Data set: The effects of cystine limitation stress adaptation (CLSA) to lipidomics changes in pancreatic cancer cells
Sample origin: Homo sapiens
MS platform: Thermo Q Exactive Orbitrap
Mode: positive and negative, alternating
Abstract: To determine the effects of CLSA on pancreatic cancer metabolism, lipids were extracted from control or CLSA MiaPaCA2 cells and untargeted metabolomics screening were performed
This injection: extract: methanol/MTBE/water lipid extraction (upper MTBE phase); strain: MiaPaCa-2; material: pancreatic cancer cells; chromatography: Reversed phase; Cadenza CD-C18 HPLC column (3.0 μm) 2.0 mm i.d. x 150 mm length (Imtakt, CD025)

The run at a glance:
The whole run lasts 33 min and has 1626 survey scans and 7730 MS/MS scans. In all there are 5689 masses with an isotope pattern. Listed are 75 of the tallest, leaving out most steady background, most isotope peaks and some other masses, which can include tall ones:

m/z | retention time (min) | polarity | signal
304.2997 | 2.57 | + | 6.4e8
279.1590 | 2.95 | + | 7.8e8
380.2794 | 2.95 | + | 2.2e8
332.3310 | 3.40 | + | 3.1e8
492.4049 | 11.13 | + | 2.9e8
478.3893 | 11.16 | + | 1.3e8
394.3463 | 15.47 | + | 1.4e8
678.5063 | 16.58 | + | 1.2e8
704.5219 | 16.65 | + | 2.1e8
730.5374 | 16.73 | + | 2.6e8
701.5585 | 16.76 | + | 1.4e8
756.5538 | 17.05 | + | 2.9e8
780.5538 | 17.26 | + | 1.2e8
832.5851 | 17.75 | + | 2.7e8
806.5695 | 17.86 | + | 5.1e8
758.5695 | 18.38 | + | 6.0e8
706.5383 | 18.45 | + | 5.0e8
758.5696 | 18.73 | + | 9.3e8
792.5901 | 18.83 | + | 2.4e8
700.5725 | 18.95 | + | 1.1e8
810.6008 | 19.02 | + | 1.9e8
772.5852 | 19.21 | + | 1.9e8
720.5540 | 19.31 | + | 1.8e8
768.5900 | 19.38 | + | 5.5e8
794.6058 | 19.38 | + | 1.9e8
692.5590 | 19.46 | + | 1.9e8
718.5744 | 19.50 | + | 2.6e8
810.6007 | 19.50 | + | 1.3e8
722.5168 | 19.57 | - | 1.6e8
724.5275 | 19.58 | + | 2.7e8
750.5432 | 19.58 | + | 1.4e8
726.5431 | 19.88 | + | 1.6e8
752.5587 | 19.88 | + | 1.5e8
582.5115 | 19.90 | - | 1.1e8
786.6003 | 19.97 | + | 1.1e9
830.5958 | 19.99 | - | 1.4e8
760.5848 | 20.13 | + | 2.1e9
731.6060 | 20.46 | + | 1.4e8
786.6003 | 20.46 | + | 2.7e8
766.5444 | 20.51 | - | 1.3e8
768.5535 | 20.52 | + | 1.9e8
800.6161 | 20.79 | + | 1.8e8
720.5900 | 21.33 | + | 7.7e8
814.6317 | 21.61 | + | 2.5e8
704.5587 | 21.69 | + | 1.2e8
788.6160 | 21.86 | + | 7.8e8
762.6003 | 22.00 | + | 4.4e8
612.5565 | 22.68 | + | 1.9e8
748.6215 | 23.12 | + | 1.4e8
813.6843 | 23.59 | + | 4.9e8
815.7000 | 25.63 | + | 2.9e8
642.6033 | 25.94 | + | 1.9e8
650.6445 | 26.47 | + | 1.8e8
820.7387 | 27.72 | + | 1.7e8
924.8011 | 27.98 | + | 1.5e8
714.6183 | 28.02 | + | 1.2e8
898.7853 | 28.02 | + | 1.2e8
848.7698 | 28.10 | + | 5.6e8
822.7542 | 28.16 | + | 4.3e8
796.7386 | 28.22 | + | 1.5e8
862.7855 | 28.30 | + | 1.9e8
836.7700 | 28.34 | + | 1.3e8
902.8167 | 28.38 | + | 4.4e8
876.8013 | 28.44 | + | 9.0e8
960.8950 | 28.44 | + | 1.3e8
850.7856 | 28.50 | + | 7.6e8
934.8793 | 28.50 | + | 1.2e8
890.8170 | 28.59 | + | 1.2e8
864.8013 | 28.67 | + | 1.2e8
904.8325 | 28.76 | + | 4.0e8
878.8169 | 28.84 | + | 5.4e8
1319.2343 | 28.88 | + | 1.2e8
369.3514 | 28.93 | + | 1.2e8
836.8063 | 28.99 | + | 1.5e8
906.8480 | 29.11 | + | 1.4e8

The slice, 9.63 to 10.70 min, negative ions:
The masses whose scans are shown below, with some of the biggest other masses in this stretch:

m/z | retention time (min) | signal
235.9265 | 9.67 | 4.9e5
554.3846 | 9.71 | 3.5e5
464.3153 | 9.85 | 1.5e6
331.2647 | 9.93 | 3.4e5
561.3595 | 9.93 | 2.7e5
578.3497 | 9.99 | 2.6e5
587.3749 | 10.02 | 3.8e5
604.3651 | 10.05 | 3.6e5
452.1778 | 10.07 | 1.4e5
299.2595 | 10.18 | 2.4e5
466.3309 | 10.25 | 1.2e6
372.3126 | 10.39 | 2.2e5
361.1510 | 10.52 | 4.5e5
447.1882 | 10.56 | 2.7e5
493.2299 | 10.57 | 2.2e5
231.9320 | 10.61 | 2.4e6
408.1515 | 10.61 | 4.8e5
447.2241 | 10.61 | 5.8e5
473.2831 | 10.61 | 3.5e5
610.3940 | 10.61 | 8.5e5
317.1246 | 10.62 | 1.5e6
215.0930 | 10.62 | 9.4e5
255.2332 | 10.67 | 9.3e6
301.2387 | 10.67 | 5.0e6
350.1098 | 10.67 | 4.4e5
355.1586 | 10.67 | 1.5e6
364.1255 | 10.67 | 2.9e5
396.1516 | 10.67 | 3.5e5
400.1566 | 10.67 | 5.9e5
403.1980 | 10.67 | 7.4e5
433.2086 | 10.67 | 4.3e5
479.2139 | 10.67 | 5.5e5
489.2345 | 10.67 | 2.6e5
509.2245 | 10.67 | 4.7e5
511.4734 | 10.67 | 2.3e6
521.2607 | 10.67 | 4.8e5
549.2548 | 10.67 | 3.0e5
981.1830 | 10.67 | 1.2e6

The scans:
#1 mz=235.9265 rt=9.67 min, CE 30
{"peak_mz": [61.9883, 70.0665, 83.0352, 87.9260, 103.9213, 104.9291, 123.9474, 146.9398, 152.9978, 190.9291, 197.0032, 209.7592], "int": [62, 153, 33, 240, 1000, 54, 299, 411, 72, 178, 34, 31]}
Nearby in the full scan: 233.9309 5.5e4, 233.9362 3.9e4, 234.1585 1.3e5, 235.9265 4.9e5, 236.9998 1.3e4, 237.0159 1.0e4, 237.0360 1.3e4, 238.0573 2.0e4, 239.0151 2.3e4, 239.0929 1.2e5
Reads as inorganic or metal-containing ion. (p = 0.80)

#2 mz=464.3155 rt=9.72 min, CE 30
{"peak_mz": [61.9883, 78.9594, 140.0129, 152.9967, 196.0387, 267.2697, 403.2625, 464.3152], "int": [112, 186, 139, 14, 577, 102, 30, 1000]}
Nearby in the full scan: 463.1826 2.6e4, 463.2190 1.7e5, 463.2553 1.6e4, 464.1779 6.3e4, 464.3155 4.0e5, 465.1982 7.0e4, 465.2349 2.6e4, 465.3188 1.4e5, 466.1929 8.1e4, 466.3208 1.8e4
Composition C23H47NO6P-; not identified further. (p = 1.00). Class: Glycerophospholipids.
Annotated peaks: 78.9594 O3P-; 140.0129 C2H7NO4P-; 196.0387 C5H11NO5P-; 267.2697 C18H35O-; 403.2625 C21H40O5P- (loss of C2H7NO); 464.3152 precursor

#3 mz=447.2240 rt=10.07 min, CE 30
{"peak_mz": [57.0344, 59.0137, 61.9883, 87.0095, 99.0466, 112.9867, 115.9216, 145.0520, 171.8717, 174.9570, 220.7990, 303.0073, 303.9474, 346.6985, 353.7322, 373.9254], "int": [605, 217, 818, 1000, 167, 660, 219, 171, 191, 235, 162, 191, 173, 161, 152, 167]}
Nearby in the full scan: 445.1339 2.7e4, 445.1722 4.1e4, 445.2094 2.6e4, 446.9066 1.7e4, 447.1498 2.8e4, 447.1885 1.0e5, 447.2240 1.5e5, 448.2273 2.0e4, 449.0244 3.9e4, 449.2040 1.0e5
Fragments with one fitting formula: 145.0520 C7H5N4-, 87.0095 C3H3O3-, 59.0137 C2H3O2-, 57.0344 C3H5O-.

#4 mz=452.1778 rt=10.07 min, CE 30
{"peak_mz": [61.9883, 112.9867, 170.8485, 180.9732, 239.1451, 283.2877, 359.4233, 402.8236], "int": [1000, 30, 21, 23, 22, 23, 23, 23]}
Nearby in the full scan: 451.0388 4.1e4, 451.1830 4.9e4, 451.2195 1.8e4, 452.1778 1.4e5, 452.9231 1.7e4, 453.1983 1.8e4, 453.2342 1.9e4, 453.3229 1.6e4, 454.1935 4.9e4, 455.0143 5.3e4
Candidate ion formulas, none certain: C18H30NO12- 0.76.

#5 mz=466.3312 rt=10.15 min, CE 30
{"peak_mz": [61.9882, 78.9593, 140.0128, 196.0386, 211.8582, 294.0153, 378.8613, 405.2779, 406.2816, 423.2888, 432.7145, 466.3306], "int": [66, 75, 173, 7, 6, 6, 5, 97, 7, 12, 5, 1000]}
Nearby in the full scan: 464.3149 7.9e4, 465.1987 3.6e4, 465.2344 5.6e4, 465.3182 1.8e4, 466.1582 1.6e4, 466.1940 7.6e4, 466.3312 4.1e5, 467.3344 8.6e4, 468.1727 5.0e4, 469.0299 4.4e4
Composition C23H49NO6P-; not identified further. (p = 1.00).
Annotated peaks: 78.9593 O3P-; 140.0128 C2H7NO4P-; 196.0386 C5H11NO5P-; 405.2779 C21H42O5P- (loss of C2H7NO); 423.2888 C21H44O6P- (loss of C2H5N); 466.3306 precursor

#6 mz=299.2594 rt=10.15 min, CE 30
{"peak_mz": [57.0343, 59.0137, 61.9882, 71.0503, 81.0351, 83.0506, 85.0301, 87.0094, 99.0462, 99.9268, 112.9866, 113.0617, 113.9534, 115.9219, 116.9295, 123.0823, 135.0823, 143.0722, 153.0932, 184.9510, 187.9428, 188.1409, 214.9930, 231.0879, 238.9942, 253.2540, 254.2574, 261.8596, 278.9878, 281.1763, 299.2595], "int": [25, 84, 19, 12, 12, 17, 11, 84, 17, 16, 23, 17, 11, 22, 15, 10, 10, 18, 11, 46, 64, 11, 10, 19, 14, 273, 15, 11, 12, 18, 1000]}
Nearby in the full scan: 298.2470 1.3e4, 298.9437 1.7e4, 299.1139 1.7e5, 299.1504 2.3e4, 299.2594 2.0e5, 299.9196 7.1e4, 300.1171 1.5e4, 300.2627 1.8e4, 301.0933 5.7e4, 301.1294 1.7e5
Composition C18H35O3-; not identified further. (p = 0.99). Class: Fatty Acyls.
Annotated peaks: 57.0343 C3H5O-; 59.0137 C2H3O2-; 71.0503 C4H7O-; 81.0351 C5H5O-; 83.0506 C5H7O-; 87.0094 C3H3O3-; 99.0462 C5H7O2-; 113.0617 C6H9O2-; 143.0722 C7H11O3-; 253.2540 C17H33O- (loss of CH2O2); 299.2595 precursor

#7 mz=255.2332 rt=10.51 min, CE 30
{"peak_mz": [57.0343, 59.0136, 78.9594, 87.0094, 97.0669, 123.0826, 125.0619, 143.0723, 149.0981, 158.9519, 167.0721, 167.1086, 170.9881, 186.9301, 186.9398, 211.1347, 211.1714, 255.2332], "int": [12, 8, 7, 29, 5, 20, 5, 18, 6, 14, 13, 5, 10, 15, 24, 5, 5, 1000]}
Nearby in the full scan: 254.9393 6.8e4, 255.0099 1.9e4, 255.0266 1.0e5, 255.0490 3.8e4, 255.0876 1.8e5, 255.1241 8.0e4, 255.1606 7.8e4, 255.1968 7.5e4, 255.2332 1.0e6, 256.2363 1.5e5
C16H31O2-; most likely C16H32O2 as [M-H]-. No structure assigned.

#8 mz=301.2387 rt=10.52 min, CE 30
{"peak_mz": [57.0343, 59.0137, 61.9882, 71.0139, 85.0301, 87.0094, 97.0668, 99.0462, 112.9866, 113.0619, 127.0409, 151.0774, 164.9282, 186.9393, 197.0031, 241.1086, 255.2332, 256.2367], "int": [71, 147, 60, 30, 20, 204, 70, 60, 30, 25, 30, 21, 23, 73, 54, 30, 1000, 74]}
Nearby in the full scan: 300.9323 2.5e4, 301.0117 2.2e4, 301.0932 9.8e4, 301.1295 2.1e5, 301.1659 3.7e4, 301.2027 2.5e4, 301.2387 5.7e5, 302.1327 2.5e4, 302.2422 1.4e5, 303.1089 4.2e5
Composition C17H33O4-; not identified further. (p = 1.00).
Annotated peaks: 57.0343 C3H5O-; 59.0137 C2H3O2-; 87.0094 C3H3O3-; 97.0668 C6H9O-; 99.0462 C5H7O2-; 255.2332 C16H31O2- (loss of CH2O2)

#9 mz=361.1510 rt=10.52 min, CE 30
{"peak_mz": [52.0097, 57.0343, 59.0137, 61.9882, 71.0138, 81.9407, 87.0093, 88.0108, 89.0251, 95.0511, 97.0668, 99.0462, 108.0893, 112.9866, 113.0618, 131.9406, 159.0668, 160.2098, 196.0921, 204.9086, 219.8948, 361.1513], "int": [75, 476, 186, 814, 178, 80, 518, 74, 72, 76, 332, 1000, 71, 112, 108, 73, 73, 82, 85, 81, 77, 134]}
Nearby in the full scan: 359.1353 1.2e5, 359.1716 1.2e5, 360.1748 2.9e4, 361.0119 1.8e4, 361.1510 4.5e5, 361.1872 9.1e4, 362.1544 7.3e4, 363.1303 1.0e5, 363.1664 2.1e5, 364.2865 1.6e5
Fragments with one fitting formula: 89.0251 C3H5O3-, 87.0093 C3H3O3-, 71.0138 C3H3O2-, 59.0137 C2H3O2-, 57.0343 C3H5O-.

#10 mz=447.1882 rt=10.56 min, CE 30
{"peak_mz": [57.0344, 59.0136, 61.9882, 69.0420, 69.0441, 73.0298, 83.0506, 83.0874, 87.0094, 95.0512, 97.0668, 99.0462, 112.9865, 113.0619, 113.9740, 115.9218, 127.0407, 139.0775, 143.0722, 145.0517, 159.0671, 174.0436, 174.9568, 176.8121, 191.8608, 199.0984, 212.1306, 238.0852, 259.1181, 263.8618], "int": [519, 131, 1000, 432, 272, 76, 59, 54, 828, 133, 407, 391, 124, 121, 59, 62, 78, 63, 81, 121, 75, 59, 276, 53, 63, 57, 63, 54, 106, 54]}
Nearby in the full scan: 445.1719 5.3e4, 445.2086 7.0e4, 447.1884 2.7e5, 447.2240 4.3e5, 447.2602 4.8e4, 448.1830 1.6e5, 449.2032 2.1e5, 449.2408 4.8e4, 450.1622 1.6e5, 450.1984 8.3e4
Fragments with one fitting formula: 143.0722 C7H11O3-, 127.0407 C6H7O3-, 87.0094 C3H3O3-, 83.0874 C6H11-, 83.0506 C5H7O-, 73.0298 C3H5O2-, 59.0136 C2H3O2-, 57.0344 C3H5O-. The spectrum may be mixed.

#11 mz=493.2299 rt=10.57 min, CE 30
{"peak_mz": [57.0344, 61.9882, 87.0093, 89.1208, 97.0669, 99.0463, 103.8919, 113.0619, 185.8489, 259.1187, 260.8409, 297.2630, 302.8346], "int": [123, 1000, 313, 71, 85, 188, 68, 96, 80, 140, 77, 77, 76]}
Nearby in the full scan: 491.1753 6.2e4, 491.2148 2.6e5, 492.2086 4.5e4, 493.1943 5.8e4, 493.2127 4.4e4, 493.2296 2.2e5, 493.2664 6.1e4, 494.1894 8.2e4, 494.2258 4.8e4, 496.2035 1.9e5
Best ion formula, uncertain: C22H37O12-. This ion alone may not settle the call. Much of the strong signal is not assigned to this ion.

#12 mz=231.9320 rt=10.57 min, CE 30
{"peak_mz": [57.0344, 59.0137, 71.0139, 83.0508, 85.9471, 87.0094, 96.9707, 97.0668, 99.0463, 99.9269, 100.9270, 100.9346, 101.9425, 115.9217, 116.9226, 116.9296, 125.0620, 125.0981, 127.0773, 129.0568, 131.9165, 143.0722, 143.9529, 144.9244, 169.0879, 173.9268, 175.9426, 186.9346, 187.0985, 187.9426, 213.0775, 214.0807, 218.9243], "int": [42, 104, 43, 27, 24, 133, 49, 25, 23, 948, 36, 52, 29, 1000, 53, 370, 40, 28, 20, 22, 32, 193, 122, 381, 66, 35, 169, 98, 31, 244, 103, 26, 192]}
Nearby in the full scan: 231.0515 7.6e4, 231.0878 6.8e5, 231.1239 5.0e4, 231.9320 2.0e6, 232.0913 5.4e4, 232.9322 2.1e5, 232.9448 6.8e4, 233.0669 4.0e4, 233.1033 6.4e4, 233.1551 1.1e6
Reads as inorganic or metal-containing ion. (p = 0.80)

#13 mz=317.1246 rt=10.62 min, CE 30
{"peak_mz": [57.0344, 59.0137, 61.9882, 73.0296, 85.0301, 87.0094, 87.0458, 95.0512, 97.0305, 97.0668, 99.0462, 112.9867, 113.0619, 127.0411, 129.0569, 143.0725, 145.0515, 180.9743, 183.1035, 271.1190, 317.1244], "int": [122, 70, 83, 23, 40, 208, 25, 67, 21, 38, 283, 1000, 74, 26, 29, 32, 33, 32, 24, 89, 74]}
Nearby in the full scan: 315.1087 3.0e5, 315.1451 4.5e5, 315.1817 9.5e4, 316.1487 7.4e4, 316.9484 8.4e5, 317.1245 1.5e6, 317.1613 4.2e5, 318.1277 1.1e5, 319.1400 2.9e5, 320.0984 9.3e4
Best ion formula, uncertain: C14H21O8-. The call may need more than this one scan.

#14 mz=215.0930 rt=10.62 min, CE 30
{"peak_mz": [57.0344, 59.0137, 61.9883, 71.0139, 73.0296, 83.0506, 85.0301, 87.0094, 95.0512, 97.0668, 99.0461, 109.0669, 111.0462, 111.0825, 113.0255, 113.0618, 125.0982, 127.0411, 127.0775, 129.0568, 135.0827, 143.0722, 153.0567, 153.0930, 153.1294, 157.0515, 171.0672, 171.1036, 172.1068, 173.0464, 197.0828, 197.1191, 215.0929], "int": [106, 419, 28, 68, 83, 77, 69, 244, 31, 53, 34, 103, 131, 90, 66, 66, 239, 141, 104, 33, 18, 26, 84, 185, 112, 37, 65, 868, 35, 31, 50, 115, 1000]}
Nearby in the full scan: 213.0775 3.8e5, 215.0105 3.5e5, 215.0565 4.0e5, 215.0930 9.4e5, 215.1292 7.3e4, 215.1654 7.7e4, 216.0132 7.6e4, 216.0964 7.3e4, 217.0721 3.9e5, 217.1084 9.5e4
Best ion formula, uncertain: C10H15O5-. (p = 0.84).
Annotated peaks: 57.0344 C3H5O-; 59.0137 C2H3O2-; 71.0139 C3H3O2-; 73.0296 C3H5O2-; 83.0506 C5H7O-; 85.0301 C4H5O2-; 87.0094 C3H3O3-; 97.0668 C6H9O-; 109.0669 C7H9O-; 111.0825 C7H11O-; 113.0255 C5H5O3-; 113.0618 C6H9O2-; 125.0982 C8H13O- (loss of C2H2O4); 127.0411 C6H7O3- (loss of C4H8O2); 127.0775 C7H11O2- (loss of C3H4O3); 153.0567 C8H9O3- (loss of C2H6O2); 153.0930 C9H13O2- (loss of CH2O3); 157.0515 C7H9O4- (loss of C3H6O); 171.0672 C8H11O4- (loss of C2H4O); 171.1036 C9H15O3- (loss of CO2); 197.0828 C10H13O4- (loss of H2O); 215.0929 precursor

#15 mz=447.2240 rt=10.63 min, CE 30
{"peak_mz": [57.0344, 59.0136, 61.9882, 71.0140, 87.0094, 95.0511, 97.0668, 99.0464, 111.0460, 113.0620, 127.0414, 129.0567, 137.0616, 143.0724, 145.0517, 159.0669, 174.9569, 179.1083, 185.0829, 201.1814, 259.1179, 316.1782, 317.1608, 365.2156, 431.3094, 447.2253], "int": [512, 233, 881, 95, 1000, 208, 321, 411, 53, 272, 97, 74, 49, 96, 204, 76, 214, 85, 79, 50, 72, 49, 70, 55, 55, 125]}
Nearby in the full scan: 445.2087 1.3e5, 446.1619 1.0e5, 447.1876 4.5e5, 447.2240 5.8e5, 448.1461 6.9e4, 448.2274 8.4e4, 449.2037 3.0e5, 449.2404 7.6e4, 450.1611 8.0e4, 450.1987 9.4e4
Best ion formula, uncertain: C21H35O10-. This scan alone may not settle the call. (p = 0.79).
Annotated peaks: 57.0344 C3H5O-; 59.0136 C2H3O2-; 71.0140 C3H3O2-; 87.0094 C3H3O3-; 95.0511 C6H7O-; 97.0668 C6H9O-; 111.0460 C6H7O2-; 129.0567 C6H9O3-; 137.0616 C8H9O2-; 143.0724 C7H11O3-; 145.0517 C6H9O4-; 159.0669 C7H11O4-; 179.1083 C11H15O2-; 185.0829 C9H13O4-; 259.1179 C12H19O6-; 317.1608 C15H25O7-; 447.2253 precursor

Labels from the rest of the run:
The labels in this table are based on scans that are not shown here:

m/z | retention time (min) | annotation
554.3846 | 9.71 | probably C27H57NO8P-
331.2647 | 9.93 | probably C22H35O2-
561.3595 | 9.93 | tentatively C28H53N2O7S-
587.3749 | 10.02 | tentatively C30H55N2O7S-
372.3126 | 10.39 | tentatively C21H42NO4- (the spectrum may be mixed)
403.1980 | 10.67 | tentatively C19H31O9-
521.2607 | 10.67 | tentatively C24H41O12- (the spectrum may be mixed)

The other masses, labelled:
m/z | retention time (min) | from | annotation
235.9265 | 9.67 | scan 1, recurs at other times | probably an inorganic or metal-containing ion (perhaps background, or a peak's tail)
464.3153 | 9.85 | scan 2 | C23H47NO6P-
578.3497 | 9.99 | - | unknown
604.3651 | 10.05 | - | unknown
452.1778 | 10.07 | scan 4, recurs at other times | unknown (perhaps background, or a peak's tail)
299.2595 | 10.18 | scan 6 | C18H35O3-
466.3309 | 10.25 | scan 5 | C23H49NO6P-
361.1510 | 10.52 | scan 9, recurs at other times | unknown (perhaps background, or a peak's tail)
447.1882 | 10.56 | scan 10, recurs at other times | unknown (perhaps background, or a peak's tail)
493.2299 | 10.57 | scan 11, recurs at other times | tentatively C22H37O12- (the spectrum may be mixed) (perhaps background, or a peak's tail)
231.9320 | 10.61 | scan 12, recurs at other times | probably an inorganic or metal-containing ion (perhaps background, or a peak's tail)
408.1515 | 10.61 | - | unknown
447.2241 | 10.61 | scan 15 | tentatively C21H35O10-
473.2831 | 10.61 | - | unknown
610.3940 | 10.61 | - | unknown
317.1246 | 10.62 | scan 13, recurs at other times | tentatively C14H21O8- (perhaps background, or a peak's tail)
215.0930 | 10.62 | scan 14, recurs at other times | tentatively C10H15O5- (perhaps background, or a peak's tail)
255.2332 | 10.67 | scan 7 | probably C16H32O2 [M-H]-
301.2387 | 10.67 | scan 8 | C17H33O4-
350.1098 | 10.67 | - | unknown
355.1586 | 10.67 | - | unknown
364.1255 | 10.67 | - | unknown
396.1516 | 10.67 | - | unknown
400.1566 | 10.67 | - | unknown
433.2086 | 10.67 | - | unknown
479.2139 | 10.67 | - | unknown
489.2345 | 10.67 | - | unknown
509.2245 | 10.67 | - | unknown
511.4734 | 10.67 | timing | probably [2M-H]- of the molecule that gives 255.2332 (C16H32O2)
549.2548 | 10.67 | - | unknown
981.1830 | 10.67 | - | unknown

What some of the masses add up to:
- At 10.67 min, 2 masses probably come from one molecule, C16H32O2: 255.2332 [M-H]- and 511.4734 [2M-H]-.